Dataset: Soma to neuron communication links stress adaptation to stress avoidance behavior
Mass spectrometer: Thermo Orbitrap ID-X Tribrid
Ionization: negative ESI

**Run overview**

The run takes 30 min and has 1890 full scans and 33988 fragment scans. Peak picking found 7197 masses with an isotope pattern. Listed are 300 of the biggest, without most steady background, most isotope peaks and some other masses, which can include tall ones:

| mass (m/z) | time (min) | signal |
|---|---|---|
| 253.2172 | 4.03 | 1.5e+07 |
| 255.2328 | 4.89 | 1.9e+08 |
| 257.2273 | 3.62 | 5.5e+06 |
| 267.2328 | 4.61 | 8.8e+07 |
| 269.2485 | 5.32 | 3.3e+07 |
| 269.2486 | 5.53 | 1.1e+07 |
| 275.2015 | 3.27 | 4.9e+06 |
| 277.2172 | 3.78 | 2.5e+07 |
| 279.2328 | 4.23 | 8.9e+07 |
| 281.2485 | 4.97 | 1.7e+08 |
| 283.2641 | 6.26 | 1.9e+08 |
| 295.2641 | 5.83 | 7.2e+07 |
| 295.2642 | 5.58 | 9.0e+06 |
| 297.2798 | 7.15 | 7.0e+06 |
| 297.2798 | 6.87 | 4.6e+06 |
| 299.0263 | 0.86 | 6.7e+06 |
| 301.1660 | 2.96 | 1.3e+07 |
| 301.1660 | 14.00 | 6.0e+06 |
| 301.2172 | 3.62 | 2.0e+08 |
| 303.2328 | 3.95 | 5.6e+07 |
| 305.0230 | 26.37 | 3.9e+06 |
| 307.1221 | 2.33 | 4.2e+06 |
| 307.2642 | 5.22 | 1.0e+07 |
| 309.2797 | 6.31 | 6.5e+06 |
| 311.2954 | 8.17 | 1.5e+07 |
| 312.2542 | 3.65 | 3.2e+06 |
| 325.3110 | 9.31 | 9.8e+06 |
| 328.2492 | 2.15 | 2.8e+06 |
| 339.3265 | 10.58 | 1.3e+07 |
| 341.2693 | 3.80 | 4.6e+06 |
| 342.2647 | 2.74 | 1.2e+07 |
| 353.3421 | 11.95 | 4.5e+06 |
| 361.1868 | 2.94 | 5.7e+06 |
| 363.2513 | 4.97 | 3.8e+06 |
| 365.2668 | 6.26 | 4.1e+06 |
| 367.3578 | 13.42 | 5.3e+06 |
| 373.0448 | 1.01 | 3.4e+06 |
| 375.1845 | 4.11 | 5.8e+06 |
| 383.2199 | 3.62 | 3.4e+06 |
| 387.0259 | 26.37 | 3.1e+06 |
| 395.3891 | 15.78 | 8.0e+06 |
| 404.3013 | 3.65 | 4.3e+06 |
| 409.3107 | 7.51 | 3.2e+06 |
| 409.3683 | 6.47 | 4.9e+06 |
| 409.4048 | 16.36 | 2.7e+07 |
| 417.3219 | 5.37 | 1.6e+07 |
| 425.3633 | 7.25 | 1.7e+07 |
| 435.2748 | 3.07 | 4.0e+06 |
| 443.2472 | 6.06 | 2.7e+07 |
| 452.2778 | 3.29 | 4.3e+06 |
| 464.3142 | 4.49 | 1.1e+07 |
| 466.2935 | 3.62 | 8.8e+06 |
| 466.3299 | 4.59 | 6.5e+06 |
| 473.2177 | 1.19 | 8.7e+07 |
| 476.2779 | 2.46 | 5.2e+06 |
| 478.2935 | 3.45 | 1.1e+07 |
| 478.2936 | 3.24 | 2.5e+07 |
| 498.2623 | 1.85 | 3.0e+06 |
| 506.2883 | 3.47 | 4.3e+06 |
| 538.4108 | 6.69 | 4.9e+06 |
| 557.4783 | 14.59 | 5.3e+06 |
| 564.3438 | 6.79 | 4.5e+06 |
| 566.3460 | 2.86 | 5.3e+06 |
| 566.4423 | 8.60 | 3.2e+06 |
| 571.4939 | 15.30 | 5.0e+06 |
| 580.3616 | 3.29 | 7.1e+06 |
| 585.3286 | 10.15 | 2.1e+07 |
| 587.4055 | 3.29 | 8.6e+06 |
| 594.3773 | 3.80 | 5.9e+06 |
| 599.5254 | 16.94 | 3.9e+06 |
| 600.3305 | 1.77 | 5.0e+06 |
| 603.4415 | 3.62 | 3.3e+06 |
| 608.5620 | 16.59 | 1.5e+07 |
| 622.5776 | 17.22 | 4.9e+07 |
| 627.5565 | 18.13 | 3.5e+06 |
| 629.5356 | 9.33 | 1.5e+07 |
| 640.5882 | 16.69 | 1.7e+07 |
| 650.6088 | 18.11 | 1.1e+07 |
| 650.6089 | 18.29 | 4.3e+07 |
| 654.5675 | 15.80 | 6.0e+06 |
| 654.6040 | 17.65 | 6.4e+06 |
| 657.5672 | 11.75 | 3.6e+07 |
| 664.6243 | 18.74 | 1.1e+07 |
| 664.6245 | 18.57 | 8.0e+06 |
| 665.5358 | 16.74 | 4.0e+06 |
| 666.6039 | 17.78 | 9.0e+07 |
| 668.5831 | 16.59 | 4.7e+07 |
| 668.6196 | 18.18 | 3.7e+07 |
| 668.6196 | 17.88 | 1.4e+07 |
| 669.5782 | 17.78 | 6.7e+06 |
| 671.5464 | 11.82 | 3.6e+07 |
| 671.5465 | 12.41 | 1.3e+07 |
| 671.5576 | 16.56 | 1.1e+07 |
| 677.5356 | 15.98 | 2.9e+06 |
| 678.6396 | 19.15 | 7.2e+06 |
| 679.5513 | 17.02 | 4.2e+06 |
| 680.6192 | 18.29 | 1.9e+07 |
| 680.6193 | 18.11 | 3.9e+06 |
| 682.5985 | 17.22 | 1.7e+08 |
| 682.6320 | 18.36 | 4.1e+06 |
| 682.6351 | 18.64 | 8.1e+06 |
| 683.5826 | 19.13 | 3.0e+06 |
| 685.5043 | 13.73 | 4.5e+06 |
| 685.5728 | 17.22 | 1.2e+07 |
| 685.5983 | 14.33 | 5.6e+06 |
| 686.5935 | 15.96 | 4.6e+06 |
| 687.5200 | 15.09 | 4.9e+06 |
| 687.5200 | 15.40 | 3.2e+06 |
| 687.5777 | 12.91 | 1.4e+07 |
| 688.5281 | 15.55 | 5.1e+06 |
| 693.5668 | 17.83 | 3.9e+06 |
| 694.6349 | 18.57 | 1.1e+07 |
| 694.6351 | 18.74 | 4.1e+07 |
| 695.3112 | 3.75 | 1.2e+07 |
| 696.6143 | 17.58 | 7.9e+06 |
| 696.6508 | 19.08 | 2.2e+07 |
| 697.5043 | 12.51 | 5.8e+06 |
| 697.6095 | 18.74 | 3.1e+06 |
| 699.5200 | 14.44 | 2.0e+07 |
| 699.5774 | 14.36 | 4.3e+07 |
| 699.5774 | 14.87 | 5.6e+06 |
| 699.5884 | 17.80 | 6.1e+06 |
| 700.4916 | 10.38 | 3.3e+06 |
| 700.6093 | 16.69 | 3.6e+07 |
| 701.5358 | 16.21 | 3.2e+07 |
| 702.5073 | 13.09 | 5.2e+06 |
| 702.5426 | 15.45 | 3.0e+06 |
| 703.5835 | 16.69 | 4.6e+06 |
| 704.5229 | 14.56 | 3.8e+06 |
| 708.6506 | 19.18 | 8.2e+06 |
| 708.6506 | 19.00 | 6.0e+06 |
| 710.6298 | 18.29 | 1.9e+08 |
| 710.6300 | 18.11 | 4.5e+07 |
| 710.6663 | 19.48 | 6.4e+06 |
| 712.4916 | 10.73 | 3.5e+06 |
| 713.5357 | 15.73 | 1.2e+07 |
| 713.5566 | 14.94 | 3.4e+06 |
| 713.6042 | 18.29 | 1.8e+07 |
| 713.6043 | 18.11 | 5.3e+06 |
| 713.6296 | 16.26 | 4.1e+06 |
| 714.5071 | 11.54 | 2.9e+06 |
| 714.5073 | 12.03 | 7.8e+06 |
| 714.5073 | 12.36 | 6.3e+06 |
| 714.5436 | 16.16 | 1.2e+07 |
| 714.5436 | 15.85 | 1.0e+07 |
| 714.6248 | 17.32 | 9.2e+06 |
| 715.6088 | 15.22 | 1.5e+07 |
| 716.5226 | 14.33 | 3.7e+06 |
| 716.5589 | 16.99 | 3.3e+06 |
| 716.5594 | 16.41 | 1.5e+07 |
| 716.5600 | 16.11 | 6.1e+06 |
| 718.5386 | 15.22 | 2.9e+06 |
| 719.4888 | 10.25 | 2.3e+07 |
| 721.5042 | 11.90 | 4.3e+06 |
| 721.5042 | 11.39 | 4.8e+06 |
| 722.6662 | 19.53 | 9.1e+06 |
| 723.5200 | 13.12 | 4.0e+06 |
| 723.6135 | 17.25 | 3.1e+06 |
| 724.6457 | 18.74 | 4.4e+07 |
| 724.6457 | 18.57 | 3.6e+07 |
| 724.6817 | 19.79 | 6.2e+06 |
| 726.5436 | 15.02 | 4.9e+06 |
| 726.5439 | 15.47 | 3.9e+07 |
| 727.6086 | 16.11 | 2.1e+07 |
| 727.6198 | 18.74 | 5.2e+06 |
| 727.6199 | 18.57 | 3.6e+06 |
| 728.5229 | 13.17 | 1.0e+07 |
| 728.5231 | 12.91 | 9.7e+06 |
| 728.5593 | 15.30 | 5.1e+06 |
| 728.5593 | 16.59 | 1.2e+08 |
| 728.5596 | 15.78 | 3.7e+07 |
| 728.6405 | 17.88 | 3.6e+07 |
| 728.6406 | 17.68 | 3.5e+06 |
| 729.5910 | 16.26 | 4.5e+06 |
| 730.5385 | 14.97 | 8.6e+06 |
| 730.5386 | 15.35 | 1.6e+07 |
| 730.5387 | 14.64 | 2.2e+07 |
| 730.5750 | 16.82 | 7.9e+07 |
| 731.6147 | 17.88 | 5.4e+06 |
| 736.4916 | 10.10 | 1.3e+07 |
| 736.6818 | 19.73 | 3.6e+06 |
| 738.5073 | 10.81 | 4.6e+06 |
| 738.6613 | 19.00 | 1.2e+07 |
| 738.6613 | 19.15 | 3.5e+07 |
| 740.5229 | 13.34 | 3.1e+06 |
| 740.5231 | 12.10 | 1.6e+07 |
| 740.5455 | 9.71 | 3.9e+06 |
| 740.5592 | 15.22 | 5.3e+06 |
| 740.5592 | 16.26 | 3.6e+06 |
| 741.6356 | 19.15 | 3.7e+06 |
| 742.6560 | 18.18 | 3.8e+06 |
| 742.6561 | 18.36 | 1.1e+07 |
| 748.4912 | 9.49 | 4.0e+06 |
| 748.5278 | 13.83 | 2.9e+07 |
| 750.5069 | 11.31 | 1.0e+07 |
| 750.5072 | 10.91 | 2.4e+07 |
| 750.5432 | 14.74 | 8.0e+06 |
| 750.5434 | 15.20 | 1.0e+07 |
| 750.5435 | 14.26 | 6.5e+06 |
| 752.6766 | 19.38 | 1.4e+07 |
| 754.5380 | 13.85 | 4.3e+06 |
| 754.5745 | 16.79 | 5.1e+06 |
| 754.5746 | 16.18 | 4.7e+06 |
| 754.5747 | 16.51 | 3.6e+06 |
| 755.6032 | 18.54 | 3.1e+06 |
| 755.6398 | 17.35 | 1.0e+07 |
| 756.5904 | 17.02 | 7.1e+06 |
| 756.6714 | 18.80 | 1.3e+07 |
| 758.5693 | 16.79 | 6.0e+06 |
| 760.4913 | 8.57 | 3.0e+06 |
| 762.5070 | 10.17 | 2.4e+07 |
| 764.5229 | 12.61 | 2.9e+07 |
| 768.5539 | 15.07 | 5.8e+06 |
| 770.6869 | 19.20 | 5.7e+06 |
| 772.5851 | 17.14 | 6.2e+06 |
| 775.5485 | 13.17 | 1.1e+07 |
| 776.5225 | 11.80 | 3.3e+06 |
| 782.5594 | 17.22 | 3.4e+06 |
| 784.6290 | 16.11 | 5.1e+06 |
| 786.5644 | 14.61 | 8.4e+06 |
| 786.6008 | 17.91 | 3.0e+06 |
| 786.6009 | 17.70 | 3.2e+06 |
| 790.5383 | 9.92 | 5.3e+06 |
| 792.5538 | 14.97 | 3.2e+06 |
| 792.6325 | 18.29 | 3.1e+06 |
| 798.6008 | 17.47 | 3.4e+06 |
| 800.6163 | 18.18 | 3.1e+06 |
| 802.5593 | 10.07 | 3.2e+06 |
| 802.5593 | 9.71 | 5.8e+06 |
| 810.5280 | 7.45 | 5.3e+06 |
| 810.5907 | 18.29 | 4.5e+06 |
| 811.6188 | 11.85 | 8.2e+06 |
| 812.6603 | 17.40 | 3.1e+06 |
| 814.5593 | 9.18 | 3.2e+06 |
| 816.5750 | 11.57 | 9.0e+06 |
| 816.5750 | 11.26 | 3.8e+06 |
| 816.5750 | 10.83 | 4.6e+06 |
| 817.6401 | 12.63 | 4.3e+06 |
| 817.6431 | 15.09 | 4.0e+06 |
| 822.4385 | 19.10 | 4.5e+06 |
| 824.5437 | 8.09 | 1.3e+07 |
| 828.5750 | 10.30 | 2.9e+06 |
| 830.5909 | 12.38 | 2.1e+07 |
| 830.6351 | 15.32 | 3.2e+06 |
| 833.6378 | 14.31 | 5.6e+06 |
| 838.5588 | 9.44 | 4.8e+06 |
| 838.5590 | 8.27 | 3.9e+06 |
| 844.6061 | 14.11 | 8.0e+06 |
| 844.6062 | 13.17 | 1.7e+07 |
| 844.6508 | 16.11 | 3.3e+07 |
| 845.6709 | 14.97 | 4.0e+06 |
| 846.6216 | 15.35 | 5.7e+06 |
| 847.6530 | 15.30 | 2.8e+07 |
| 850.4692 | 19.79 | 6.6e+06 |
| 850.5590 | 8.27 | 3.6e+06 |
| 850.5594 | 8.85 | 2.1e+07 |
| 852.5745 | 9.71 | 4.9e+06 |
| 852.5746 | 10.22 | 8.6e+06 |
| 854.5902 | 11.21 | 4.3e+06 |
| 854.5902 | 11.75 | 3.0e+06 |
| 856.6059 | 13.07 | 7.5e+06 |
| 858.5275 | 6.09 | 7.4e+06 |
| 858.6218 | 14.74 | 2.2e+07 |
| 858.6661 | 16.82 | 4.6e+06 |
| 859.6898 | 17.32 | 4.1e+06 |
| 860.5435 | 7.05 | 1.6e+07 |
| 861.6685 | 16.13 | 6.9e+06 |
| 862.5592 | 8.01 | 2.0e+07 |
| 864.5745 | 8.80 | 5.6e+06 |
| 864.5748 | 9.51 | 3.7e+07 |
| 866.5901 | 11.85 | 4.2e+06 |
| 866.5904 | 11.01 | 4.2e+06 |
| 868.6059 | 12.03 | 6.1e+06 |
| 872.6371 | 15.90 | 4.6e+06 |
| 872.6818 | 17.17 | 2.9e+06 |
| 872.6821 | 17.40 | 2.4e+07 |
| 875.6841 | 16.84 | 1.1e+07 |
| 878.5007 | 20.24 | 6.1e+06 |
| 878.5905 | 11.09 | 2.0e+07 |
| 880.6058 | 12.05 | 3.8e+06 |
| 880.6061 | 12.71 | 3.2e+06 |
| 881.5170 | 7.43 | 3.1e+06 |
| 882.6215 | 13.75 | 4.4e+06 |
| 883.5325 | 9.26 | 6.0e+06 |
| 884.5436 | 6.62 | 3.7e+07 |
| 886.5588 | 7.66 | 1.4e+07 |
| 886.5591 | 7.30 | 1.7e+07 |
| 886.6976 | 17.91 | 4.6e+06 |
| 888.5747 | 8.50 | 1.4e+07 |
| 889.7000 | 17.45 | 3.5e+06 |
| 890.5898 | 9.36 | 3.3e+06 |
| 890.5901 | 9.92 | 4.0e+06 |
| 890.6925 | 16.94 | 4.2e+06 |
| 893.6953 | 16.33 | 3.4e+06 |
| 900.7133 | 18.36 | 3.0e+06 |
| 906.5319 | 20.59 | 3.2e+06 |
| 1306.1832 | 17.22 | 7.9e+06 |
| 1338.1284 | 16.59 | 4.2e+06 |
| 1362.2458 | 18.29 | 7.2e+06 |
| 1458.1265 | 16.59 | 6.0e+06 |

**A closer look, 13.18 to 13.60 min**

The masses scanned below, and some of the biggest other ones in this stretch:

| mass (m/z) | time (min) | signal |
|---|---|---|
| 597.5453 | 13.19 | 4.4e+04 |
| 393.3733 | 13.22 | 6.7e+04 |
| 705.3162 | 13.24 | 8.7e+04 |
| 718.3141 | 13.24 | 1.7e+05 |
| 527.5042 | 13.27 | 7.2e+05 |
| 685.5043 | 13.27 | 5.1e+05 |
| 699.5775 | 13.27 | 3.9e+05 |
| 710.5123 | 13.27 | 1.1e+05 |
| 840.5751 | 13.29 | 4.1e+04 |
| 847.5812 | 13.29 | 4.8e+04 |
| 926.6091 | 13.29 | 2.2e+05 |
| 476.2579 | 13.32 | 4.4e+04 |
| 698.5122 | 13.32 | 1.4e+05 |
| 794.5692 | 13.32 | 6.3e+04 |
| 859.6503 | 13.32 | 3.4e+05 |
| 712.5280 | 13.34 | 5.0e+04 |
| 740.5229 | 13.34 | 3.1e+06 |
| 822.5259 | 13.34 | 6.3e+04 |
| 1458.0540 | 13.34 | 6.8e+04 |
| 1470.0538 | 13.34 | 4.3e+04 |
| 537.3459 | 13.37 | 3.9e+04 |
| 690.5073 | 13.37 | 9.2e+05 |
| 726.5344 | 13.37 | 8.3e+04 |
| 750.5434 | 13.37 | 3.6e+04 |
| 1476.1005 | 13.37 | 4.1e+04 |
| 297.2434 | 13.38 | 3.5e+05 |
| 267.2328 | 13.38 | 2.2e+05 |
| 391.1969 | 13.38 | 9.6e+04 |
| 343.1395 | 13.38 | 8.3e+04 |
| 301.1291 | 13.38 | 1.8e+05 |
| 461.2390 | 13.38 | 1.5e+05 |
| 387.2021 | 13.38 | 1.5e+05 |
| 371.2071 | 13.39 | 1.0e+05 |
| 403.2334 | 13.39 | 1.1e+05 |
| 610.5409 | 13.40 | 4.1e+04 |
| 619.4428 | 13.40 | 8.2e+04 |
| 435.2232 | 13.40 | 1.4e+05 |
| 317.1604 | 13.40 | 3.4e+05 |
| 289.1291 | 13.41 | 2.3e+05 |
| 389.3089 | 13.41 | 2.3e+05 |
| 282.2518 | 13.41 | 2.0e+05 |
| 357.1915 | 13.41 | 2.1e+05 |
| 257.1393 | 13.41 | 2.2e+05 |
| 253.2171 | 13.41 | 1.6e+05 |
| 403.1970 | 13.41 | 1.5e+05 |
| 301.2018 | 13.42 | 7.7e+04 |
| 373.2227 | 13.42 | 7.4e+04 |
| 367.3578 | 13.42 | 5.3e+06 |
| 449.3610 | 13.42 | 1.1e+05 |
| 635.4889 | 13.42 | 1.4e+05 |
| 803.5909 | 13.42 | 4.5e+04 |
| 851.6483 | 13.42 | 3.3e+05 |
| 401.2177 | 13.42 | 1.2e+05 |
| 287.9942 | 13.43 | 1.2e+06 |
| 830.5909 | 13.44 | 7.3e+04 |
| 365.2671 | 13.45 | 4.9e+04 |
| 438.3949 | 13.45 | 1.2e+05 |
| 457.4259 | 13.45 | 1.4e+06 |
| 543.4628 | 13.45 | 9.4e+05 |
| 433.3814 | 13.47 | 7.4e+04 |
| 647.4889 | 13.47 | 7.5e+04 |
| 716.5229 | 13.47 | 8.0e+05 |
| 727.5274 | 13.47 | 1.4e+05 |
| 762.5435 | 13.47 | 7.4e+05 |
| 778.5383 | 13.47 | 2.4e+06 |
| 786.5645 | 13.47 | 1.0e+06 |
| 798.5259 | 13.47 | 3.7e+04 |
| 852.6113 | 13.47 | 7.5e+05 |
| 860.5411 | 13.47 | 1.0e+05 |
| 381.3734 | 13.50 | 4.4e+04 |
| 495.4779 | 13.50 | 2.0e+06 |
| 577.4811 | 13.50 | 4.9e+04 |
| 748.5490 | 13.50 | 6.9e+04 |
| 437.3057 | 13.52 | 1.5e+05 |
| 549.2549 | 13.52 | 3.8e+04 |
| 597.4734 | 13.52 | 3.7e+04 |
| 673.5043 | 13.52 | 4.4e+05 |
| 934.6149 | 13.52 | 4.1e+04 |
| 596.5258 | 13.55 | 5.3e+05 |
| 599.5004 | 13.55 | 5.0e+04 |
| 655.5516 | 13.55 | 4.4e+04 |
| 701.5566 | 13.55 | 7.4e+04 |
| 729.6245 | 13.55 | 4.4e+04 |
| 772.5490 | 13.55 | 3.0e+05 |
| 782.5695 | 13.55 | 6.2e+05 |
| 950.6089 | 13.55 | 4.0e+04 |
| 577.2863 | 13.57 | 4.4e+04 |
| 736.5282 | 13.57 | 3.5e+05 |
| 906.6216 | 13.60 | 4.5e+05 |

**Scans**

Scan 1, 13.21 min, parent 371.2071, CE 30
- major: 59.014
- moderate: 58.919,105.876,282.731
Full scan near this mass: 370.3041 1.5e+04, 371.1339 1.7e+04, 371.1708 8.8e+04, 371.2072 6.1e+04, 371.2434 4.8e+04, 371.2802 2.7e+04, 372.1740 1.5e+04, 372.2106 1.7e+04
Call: Ion formula probably C19H31O7-. Some main peaks are unassigned, so the spectrum may be mixed. The spectrum may be mixed.

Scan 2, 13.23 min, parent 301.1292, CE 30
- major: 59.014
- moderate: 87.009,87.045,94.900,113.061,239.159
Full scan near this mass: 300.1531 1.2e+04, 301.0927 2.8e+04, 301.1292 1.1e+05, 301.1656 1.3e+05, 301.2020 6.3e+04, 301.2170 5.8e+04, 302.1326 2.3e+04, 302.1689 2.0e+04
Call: Ion formula probably C14H21O7-. Estimated probability 0.60. The spectrum may be mixed.
Assigned peaks: 59.014 C2H3O2- | 87.009 C3H3O3- | 87.045 C4H7O2- | 113.061 C6H9O2-

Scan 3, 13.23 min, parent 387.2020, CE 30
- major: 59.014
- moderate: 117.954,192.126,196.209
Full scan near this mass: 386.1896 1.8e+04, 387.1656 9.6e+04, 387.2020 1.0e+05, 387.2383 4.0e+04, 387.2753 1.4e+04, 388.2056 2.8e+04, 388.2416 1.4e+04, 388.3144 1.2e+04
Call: Ion formula probably C19H31O8-. Estimated probability 0.83. The spectrum may be mixed.
Assigned peaks: 59.014 C2H3O2-

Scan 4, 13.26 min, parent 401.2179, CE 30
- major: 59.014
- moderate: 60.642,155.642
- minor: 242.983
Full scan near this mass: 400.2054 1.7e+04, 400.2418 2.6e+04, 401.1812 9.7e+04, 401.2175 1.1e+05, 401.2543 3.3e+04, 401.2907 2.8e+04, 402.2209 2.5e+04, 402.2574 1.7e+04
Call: Ion formula C20H33O8-; adduct and structure open. A better scan would help confirm this. Estimated probability 0.98. The spectrum may be mixed.
Assigned peaks: 59.014 C2H3O2-

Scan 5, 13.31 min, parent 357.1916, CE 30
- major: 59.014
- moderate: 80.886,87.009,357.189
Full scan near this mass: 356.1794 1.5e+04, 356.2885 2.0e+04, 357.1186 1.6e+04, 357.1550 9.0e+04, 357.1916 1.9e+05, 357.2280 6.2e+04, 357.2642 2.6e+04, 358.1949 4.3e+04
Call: Ion formula C18H29O7-; adduct and structure open. A better scan would help confirm this. Estimated probability 0.97. The spectrum may be mixed.
Assigned peaks: 59.014 C2H3O2- | 87.009 C3H3O3- | 357.189 C18H29O7- precursor

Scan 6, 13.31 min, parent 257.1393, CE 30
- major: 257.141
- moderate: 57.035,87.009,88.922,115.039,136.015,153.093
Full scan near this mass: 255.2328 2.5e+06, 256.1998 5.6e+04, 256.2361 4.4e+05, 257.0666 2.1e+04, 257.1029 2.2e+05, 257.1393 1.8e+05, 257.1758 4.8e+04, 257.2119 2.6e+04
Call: Ion formula C13H21O5-; adduct and structure open. A better scan would help confirm this. Estimated probability 0.97. The spectrum may be mixed.
Assigned peaks: 57.035 C3H5O- | 87.009 C3H3O3- | 153.093 C9H13O2- | 257.141 C13H21O5- precursor

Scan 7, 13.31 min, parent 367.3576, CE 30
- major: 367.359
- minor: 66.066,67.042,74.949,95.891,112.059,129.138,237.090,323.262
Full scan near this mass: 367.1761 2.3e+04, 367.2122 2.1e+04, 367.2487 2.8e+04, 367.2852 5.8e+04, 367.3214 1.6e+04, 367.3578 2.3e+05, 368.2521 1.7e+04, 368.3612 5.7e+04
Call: Ion formula probably C24H47O2-.

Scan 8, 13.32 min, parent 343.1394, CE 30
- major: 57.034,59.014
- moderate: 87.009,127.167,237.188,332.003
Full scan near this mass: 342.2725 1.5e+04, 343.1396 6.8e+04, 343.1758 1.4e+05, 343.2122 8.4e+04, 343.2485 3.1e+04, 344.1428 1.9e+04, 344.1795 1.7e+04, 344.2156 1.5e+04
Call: Ion formula probably C16H23O8-. Estimated probability 0.65. The spectrum may be mixed.
Assigned peaks: 57.034 C3H5O- | 59.014 C2H3O2- | 87.009 C3H3O3-

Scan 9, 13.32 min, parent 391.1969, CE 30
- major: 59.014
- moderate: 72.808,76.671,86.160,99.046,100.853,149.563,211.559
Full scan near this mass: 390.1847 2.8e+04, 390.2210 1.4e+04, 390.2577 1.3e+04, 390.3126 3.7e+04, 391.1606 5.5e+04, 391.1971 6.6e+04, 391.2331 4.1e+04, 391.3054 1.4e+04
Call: Ion formula C18H31O9-; adduct and structure open. Some main peaks are unassigned, so the spectrum may be mixed. The spectrum may be mixed.

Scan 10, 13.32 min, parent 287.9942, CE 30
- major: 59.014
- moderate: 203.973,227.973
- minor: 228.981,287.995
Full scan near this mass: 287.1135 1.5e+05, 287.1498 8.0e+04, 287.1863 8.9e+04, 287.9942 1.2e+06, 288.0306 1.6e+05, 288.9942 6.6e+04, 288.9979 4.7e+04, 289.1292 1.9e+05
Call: Losses from the precursor: C2H4O2 to 227.973. Tentative formulas, best first: C8H8N3O5P2-, score 0.72; C6H11NO8PS-, score 0.20. The first would be C8H9N3O5P2 as [M-H]-. Assuming C8H8N3O5P2-: fragments: 227.973 C6H4N3O3P2-, 203.973 C4H4N3O3P2-, 59.014 C2H3O2-.

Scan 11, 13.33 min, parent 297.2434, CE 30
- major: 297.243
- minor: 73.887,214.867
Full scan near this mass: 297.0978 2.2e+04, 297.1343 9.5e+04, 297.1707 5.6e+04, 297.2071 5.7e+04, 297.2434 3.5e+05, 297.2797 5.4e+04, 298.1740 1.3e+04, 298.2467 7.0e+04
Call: Ion formula C18H33O3-; adduct and structure open. A better scan would help confirm this.

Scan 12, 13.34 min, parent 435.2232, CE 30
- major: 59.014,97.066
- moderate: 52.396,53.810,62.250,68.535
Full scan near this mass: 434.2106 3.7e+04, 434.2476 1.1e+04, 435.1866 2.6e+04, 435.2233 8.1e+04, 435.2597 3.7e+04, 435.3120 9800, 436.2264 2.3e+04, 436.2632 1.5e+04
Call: Ion formula C20H35O10-; adduct and structure open. A better scan would help confirm this. Some main peaks are unassigned, so the spectrum may be mixed.

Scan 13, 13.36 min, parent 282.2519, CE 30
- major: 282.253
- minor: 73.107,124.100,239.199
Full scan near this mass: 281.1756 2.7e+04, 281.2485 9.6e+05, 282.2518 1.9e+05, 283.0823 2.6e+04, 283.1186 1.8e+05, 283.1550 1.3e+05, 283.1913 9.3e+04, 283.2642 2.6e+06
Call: Ion formula probably C18H33O2-. What was isolated is the M+1 isotope of that ion.

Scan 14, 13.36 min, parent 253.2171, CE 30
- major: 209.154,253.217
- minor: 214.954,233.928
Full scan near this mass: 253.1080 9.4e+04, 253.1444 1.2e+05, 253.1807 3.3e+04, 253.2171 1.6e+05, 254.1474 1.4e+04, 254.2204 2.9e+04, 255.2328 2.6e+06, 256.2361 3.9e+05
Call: Likely formula C16H30O2 ([M-H]-, ion C16H29O2-). Estimated probability 0.79. The spectrum may be mixed.
Assigned peaks: 209.154 C13H21O2- | 253.217 C16H29O2- precursor

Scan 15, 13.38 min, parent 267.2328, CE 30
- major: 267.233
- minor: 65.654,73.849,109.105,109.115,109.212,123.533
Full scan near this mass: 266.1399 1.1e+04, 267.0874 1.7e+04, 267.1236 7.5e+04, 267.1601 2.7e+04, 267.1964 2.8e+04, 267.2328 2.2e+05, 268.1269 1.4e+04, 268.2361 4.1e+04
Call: Ion formula probably C17H31O2-. A better scan would help confirm this.

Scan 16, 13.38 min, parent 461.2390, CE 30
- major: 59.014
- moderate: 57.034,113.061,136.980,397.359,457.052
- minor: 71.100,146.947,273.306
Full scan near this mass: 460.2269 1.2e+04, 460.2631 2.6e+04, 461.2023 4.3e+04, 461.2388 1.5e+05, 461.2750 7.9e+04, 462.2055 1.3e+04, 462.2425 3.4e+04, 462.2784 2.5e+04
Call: Ion formula probably C22H37O10-. A better scan would help confirm this. Estimated probability 0.88.
Assigned peaks: 57.034 C3H5O- | 59.014 C2H3O2- | 113.061 C6H9O2-

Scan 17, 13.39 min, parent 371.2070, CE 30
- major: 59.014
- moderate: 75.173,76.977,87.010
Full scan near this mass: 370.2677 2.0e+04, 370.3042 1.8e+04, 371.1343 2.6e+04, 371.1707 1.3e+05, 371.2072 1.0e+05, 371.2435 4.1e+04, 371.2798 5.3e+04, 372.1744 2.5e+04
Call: Ion formula C19H31O7-; adduct and structure open. Estimated probability 0.93. The spectrum may be mixed.
Assigned peaks: 59.014 C2H3O2- | 87.010 C3H3O3-

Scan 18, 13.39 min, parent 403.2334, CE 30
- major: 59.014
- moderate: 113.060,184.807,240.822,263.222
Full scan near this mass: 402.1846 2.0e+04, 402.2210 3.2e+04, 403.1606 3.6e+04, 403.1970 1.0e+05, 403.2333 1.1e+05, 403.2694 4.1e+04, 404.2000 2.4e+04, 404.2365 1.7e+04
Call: Ion formula C20H35O8-; adduct and structure open. Estimated probability 0.94.
Assigned peaks: 59.014 C2H3O2- | 113.060 C6H9O2- | 263.222 C14H31O4-

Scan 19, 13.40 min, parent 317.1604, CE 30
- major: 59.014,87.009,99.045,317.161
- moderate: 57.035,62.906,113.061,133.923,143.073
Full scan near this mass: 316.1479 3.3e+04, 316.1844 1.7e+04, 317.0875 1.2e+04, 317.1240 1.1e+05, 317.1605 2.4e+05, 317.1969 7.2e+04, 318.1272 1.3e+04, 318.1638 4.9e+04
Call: Ion formula C15H25O7-; adduct and structure open. Estimated probability 0.92.
Assigned peaks: 57.035 C3H5O- | 59.014 C2H3O2- | 87.009 C3H3O3- | 99.045 C5H7O2- | 113.061 C6H9O2- | 317.161 C15H25O7- precursor

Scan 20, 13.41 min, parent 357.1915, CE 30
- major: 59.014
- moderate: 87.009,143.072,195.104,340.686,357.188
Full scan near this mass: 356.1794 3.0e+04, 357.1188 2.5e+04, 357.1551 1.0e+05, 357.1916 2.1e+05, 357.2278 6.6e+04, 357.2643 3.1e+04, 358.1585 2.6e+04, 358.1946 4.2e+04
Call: Ion formula C18H29O7-; adduct and structure open. Estimated probability 0.93.
Assigned peaks: 59.014 C2H3O2- | 87.009 C3H3O3- | 143.072 C7H11O3- | 357.188 C18H29O7- precursor

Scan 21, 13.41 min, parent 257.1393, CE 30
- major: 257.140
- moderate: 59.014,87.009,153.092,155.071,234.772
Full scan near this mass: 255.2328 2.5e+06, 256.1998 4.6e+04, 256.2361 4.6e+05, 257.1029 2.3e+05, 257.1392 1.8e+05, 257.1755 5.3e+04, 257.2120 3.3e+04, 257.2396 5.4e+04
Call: Ion formula C13H21O5-; adduct and structure open. Estimated probability 0.96.
Assigned peaks: 59.014 C2H3O2- | 87.009 C3H3O3- | 153.092 C9H13O2- | 155.071 C8H11O3- | 257.140 C13H21O5- precursor

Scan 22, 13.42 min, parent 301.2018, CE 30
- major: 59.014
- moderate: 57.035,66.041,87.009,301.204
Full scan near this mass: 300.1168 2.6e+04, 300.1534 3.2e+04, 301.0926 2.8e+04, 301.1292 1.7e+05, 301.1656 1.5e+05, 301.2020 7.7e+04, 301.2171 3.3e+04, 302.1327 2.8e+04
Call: Ion formula C16H29O5-; adduct and structure open. Estimated probability 0.94.
Assigned peaks: 57.035 C3H5O- | 59.014 C2H3O2- | 87.009 C3H3O3- | 301.204 C16H29O5- precursor

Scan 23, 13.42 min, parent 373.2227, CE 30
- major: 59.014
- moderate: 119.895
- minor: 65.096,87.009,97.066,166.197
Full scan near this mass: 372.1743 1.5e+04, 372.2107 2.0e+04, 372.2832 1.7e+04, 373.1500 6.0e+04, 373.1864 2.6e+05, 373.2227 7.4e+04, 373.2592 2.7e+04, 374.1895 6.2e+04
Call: Ion formula C19H33O7-; adduct and structure open. Estimated probability 0.97.
Assigned peaks: 59.014 C2H3O2- | 87.009 C3H3O3- | 97.066 C6H9O-

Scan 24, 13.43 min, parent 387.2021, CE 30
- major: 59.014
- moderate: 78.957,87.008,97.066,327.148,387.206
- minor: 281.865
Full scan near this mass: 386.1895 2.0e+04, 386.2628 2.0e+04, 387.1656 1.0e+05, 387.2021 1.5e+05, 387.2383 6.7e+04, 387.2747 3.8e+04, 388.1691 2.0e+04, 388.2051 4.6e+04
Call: Ion formula C19H31O8-; adduct and structure open. Estimated probability 0.99.
Assigned peaks: 59.014 C2H3O2- | 87.008 C3H3O3- | 97.066 C6H9O- | 387.206 C19H31O8- precursor

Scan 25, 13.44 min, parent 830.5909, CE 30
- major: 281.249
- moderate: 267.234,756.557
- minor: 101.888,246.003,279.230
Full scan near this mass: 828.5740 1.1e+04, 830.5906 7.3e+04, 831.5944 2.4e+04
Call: Fragments are those of a phosphatidylcholine. Mass fits PC 17:1_18:1, C43H82NO8P, as [M+CH3COO]-. Chain lengths come from the fragments; sn-positions and double-bond positions are open.
Assigned peaks: 246.003 C4H9NO9P- | 281.249 C18H33O2-

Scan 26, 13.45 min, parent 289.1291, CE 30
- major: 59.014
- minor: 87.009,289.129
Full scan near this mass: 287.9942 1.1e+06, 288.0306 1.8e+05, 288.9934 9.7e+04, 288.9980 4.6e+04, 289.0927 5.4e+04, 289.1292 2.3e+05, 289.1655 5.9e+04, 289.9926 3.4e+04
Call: Ion formula C13H21O7-; adduct and structure open. Estimated probability 0.93.
Assigned peaks: 59.014 C2H3O2- | 87.009 C3H3O3- | 289.129 C13H21O7- precursor

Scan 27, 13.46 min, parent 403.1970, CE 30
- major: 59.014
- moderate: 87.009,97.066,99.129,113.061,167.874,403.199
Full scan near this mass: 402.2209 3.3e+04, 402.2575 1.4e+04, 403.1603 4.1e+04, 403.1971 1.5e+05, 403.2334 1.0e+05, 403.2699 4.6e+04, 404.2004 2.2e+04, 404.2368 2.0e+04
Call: Ion formula C19H31O9-; adduct and structure open. Estimated probability 0.98.
Assigned peaks: 59.014 C2H3O2- | 87.009 C3H3O3- | 97.066 C6H9O- | 113.061 C6H9O2- | 403.199 C19H31O9- precursor

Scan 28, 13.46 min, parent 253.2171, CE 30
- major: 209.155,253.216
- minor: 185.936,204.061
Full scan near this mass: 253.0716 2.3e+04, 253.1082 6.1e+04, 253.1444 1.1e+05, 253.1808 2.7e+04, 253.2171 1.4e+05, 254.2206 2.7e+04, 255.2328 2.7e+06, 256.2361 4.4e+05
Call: Ion formula C16H29O2-; adduct and structure open. Possibly formed in the source. Estimated probability 1.00.
Assigned peaks: 209.155 C13H21O2- | 253.216 C16H29O2- precursor

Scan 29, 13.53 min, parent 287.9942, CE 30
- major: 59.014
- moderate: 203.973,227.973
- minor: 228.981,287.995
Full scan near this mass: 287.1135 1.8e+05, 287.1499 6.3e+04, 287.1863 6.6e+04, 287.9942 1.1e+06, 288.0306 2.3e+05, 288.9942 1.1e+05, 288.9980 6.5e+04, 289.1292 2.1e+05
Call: Losses from the precursor: C2H4O2 to 227.973. Tentative formulas, best first: C8H8N3O5P2-, score 0.70; C6H11NO8PS-, score 0.22. The first would be C8H9N3O5P2 as [M-H]-. Assuming C8H8N3O5P2-: fragment formulas: 227.973 C6H4N3O3P2-, 203.973 C4H4N3O3P2-, 59.014 C2H3O2-.

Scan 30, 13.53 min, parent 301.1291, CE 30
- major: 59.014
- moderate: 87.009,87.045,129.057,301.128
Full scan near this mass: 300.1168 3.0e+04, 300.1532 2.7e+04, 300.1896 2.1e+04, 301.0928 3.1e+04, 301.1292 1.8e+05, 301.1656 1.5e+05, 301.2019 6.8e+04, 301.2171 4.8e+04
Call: Ion formula probably C14H21O7-. Estimated probability 0.68. The spectrum may be mixed.
Assigned peaks: 59.014 C2H3O2- | 87.009 C3H3O3- | 87.045 C4H7O2- | 129.057 C6H9O3- | 301.128 C14H21O7- precursor

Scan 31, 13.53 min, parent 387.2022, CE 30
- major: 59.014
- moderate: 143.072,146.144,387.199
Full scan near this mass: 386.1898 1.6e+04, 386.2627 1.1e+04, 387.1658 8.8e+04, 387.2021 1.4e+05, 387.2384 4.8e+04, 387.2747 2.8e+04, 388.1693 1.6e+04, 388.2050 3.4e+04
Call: Ion formula probably C19H31O8-. Estimated probability 0.64. The spectrum may be mixed.
Assigned peaks: 59.014 C2H3O2- | 143.072 C7H11O3- | 387.199 C19H31O8- precursor

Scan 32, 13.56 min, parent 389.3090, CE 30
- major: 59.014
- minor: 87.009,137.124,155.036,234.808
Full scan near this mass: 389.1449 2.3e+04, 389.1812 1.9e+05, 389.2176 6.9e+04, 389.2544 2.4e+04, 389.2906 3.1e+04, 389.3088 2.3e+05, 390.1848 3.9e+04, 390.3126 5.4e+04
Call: Tentative formulas, best first: C22H45O3S-, score 0.48. The spectrum may be mixed.

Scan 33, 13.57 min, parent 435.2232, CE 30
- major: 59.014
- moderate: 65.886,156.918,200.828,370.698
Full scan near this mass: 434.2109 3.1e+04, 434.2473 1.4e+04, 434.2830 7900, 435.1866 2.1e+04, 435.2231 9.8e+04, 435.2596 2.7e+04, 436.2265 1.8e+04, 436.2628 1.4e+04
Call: Ion formula C20H35O10-; adduct and structure open. A better scan would help confirm this. Some main peaks are unassigned, so the spectrum may be mixed.

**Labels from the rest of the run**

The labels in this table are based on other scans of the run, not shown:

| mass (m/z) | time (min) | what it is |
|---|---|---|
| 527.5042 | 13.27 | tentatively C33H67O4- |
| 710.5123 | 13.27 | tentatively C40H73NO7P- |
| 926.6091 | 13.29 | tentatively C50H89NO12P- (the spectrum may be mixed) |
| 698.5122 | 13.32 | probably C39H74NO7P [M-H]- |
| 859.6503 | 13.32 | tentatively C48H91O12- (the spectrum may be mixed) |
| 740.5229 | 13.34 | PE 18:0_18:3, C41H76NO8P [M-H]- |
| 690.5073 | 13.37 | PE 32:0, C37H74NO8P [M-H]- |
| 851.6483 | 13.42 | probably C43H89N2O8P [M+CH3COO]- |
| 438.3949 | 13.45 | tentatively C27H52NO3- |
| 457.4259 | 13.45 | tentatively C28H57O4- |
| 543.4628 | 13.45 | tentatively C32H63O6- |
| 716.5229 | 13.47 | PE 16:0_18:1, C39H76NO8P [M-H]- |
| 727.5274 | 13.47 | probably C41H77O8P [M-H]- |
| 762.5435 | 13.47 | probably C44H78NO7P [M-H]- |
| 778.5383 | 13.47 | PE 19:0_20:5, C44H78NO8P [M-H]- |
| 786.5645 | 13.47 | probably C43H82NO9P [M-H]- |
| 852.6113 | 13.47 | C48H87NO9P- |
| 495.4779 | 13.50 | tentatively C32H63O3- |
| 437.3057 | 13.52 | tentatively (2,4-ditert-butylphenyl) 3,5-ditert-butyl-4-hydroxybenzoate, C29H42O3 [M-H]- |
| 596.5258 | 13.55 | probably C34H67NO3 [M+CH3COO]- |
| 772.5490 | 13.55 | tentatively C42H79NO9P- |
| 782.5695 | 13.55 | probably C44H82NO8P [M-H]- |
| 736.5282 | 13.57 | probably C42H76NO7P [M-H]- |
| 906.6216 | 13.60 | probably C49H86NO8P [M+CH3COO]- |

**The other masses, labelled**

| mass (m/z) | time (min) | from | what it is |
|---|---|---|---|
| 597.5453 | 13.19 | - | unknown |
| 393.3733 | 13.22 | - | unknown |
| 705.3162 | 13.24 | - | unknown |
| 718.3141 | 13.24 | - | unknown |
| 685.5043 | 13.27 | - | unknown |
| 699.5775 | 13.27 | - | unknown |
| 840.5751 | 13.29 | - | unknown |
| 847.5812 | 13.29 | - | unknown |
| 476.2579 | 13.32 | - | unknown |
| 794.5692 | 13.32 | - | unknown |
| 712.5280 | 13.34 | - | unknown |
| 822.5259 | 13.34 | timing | probably [M-H+CH3COONa]- of the molecule that gives 740.5229 (PE 18:0_18:3) |
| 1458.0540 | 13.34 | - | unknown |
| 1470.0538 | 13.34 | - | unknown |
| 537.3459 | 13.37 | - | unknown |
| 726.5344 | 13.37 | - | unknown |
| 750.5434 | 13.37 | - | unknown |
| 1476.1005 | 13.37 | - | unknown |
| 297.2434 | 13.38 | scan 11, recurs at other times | probably C18H33O3- (perhaps background, or a peak's tail) |
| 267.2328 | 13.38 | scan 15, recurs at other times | tentatively C17H31O2- (perhaps background, or a peak's tail) |
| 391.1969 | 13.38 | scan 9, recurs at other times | probably C18H31O9- (the spectrum may be mixed) (perhaps background, or a peak's tail) |
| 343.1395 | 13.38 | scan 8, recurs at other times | tentatively C16H23O8- (the spectrum may be mixed) (perhaps background, or a peak's tail) |
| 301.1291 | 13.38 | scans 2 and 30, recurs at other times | tentatively C14H21O7- (the spectrum may be mixed) (perhaps background, or a peak's tail) |
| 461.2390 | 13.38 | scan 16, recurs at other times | tentatively C22H37O10- (perhaps background, or a peak's tail) |
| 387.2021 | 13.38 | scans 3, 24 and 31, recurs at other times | tentatively C19H31O8- (the spectrum may be mixed) (perhaps background, or a peak's tail) |
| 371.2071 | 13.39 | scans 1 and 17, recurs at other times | tentatively C19H31O7- (the spectrum may be mixed) (perhaps background, or a peak's tail) |
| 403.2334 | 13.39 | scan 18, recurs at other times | C20H35O8- (perhaps background, or a peak's tail) |
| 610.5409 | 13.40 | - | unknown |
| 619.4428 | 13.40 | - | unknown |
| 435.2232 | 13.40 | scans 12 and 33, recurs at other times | probably C20H35O10- (the spectrum may be mixed) (perhaps background, or a peak's tail) |
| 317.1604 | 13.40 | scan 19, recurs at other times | C15H25O7- (perhaps background, or a peak's tail) |
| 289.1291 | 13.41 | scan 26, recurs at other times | C13H21O7- (perhaps background, or a peak's tail) |
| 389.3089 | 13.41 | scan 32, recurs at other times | unknown (perhaps background, or a peak's tail) |
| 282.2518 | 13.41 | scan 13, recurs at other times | perhaps an isotope peak of C18H33O2- (perhaps background, or a peak's tail) |
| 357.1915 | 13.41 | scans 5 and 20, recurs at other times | probably C18H29O7- (the spectrum may be mixed) (perhaps background, or a peak's tail) |
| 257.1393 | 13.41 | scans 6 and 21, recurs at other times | probably C13H21O5- (the spectrum may be mixed) (perhaps background, or a peak's tail) |
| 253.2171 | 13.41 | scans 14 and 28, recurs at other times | probably C16H30O2 [M-H]- (the spectrum may be mixed) (perhaps background, or a peak's tail) |
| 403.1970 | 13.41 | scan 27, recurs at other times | C19H31O9- (perhaps background, or a peak's tail) |
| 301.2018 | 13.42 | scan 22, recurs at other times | C16H29O5- (perhaps background, or a peak's tail) |
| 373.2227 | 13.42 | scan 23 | C19H33O7- |
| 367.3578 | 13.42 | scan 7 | tentatively C24H47O2- |
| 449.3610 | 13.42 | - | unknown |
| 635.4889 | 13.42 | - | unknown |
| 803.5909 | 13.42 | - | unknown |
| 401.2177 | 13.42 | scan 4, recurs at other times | probably C20H33O8- (the spectrum may be mixed) (perhaps background, or a peak's tail) |
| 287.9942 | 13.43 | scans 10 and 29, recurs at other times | unknown (perhaps background, or a peak's tail) |
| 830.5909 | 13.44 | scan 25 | PC 17:1_18:1, C43H82NO8P [M+CH3COO]- |
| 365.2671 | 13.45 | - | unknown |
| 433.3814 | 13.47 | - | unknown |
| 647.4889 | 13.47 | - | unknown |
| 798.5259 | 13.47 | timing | probably [M-H+CH3COONa]- of the molecule that gives 716.5229 (PE 16:0_18:1) |
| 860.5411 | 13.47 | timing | probably [M-H+CH3COONa]- of the molecule that gives 778.5383 (PE 19:0_20:5) |
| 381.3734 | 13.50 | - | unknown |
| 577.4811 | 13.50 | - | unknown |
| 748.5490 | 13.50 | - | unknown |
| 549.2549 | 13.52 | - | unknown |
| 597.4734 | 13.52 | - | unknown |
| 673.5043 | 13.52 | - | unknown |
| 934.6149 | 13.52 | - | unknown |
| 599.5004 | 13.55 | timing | probably [M+NO3]- of the molecule that gives 596.5258 (C34H67NO3) |
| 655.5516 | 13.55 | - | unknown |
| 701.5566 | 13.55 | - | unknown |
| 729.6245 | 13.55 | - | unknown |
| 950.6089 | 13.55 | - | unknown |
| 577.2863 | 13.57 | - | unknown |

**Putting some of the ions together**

- At 13.34 min, 2 masses probably come from one molecule, PE 18:0_18:3 (C41H76NO8P): 740.5229 [M-H]- and 822.5259 [M-H+CH3COONa]-.
- At 13.47 min, 2 masses probably come from one molecule, PE 19:0_20:5 (C44H78NO8P): 778.5383 [M-H]- and 860.5411 [M-H+CH3COONa]-.
- At 13.47 min, 2 masses probably come from one molecule, PE 16:0_18:1 (C39H76NO8P): 716.5229 [M-H]- and 798.5259 [M-H+CH3COONa]-.
- At 13.55 min, 2 masses probably come from one molecule, C34H67NO3: 596.5258 [M+CH3COO]- and 599.5004 [M+NO3]-.